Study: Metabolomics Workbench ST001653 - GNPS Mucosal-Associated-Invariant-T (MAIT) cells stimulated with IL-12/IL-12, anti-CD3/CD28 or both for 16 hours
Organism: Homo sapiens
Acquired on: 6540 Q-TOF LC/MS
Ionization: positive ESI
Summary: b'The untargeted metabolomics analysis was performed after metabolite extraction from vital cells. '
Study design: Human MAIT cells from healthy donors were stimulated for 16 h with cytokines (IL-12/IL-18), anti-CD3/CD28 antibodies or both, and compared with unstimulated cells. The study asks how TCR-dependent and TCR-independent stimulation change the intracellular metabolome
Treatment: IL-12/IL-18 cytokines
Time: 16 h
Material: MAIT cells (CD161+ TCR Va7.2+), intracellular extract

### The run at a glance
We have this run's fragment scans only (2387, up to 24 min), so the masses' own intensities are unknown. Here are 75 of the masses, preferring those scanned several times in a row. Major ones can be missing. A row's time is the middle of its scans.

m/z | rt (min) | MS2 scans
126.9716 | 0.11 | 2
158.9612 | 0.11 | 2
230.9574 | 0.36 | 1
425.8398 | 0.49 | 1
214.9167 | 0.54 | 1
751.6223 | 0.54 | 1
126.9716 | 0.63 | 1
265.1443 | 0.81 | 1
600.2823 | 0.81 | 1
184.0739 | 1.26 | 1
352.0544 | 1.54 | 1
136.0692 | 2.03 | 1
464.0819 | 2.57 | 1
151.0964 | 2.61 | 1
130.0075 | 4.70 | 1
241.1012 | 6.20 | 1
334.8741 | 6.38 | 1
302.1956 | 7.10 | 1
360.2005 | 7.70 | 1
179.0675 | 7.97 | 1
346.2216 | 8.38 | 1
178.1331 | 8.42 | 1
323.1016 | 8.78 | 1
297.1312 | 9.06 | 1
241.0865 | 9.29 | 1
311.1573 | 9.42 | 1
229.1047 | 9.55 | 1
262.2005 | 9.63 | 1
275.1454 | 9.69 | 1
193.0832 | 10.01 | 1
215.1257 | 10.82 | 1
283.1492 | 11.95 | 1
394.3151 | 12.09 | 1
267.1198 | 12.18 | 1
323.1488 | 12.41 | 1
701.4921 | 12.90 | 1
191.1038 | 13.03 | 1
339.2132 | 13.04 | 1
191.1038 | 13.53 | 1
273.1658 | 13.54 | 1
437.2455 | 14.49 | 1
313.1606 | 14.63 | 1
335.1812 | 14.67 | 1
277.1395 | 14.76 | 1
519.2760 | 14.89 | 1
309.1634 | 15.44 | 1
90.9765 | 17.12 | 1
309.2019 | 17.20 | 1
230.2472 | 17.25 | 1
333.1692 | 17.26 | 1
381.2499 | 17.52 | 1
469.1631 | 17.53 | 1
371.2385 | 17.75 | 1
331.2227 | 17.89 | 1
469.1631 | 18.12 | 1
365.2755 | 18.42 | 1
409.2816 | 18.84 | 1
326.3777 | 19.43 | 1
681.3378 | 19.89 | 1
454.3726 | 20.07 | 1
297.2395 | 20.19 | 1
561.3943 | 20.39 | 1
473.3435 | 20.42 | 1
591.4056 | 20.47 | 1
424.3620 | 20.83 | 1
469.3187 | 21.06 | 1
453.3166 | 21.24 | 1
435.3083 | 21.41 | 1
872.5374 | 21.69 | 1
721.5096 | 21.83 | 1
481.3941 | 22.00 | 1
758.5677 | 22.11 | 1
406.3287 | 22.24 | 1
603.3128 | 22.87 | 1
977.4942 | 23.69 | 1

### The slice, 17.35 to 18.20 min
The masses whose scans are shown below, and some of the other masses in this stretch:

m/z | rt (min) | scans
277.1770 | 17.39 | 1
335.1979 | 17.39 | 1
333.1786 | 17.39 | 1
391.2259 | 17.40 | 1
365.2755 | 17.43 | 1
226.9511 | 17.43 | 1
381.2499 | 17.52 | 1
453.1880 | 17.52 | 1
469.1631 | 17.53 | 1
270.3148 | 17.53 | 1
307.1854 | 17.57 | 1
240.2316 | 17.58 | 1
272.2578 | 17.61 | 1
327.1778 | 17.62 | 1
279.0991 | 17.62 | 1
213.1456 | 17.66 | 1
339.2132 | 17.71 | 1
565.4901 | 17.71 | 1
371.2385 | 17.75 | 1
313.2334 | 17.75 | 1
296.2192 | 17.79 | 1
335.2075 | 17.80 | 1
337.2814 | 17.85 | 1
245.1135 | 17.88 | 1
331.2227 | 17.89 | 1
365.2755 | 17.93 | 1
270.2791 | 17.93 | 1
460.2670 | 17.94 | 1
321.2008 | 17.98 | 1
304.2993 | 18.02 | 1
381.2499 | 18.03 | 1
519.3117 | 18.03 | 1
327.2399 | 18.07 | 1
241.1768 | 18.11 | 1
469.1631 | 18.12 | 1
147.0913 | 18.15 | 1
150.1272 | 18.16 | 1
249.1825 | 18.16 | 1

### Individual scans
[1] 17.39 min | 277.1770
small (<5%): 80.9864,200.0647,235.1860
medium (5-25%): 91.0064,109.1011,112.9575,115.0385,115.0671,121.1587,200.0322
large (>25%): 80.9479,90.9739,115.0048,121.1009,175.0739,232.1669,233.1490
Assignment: Unknown.

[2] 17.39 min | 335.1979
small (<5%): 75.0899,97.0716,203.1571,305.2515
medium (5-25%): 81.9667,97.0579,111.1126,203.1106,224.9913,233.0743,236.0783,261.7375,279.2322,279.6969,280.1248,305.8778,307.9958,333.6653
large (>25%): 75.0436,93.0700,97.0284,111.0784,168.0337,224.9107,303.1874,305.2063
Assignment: No annotation.

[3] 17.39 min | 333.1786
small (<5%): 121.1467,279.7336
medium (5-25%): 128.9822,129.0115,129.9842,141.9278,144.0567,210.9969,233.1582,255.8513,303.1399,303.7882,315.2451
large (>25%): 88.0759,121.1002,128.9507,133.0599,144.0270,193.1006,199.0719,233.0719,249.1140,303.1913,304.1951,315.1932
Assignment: Not annotated.

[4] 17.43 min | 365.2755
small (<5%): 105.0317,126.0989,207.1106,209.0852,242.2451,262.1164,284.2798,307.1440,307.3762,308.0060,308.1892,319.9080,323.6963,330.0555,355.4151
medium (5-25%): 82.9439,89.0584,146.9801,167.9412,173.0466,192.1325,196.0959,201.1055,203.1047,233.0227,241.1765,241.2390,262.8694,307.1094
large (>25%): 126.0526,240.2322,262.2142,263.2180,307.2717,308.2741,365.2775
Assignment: [M+Na]+ of C19H38N2O3: Lauramidopropyl betaine, CCCCCCCCCCCC(=O)NCCC[N+](C)(C)CC(=O)[O-], or an isomer much like it. (p = 0.91). Likely class: Carboxylic acids and derivatives.
Peak assignments: 126.0526: C4H9NNaO2+; 207.1106: C9H16N2NaO2+; 240.2322: C15H30NO+; 241.1765: C12H26NaO3+; 262.2142: C15H29NNaO+; 307.2717: C17H36N2NaO+ loss of C2H2O2; 365.2775: C19H38N2NaO3+ (precursor)

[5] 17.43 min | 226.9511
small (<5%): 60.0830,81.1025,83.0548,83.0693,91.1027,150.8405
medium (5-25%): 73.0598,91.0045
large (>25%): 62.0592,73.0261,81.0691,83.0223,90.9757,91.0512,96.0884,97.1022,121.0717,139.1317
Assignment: No confident match or formula.

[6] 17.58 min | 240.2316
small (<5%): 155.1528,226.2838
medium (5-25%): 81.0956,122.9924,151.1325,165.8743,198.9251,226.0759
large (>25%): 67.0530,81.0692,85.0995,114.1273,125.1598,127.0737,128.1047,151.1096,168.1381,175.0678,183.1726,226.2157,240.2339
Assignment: Unknown.

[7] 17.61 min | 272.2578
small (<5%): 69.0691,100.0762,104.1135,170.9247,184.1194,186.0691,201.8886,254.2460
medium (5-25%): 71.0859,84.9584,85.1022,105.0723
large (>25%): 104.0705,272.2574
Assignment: Candidate ion formulas, none certain: C16H34NO2+, score 0.90. If right, neutral C16H33NO2, [M+H]+. Under C16H34NO2+: fragment formulas: 104.0705 C4H10NO2+, 71.0859 C5H11+, 69.0691 C5H9+.

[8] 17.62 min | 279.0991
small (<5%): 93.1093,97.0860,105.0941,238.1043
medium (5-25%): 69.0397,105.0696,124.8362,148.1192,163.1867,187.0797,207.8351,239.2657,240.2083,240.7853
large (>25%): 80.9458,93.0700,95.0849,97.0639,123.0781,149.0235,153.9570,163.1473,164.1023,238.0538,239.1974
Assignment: Unknown.

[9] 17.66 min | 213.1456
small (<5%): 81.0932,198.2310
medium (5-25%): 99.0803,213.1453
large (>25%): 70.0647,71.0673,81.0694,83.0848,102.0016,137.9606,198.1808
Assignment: No annotation.

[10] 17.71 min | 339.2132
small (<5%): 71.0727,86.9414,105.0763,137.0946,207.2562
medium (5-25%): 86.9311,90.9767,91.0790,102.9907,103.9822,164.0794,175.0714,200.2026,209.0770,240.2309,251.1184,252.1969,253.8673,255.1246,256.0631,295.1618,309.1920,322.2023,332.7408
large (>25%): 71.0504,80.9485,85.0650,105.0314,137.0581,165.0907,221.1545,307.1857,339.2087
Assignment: Precursor loses CH4O to 307.1857.

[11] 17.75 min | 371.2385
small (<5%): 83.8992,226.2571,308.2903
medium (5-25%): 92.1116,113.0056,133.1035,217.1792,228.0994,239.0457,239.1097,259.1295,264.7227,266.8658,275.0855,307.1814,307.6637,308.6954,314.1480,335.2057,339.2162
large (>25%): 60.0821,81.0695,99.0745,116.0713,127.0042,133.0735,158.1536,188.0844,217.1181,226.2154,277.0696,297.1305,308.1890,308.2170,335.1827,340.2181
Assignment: Unknown.

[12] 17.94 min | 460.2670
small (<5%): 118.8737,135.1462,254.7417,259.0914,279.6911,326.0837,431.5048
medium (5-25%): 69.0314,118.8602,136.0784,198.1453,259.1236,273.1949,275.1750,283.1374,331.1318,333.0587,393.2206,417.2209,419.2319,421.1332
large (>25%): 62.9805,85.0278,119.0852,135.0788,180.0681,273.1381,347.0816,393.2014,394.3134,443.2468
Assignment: No confident match or formula.

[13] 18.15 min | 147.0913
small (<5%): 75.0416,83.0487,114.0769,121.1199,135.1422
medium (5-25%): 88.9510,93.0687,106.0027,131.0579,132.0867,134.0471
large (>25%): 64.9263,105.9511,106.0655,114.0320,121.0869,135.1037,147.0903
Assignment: Tentative composition C9H11N2+. A better scan would help confirm this. Some main peaks are unassigned, so the spectrum may be mixed.

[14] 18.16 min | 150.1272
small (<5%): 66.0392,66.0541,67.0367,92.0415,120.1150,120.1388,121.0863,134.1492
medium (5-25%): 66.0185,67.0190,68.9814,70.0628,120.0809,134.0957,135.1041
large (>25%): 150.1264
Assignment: Tentative composition C10H16N+.

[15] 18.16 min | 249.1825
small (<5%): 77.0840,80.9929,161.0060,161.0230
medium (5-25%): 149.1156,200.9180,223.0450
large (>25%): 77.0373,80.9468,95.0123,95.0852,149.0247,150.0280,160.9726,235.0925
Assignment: No annotation.

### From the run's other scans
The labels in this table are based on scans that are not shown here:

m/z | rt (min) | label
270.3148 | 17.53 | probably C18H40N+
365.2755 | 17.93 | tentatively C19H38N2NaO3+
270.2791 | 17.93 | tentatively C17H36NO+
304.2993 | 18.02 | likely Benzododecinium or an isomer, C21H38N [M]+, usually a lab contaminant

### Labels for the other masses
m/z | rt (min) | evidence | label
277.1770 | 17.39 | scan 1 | unknown
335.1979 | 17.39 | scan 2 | unknown
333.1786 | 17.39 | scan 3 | unknown
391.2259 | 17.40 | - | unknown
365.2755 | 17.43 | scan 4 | Lauramidopropyl betaine or an isomer, C19H38N2O3 [M+Na]+, usually a lab contaminant
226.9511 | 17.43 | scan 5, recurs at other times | unknown (perhaps background, or a peak's tail)
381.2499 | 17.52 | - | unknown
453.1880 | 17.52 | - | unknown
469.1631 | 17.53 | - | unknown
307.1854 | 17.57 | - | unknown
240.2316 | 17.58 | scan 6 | unknown
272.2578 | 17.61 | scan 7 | unknown
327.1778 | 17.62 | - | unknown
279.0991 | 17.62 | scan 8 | unknown
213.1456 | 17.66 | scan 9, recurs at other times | unknown (perhaps background, or a peak's tail)
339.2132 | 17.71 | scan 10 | unknown
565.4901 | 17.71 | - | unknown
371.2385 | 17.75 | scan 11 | unknown
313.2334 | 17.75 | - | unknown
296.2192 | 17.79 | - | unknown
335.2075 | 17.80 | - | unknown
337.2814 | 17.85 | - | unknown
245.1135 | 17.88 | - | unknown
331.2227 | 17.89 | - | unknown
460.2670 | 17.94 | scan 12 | unknown
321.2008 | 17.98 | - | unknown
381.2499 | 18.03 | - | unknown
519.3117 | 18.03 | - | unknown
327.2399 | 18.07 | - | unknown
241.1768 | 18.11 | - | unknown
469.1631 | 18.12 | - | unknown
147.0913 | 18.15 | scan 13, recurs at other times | tentatively C9H11N2+ (the spectrum may be mixed) (perhaps background, or a peak's tail)
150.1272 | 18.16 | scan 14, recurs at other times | tentatively C10H16N+ (perhaps background, or a peak's tail)
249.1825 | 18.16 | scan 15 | unknown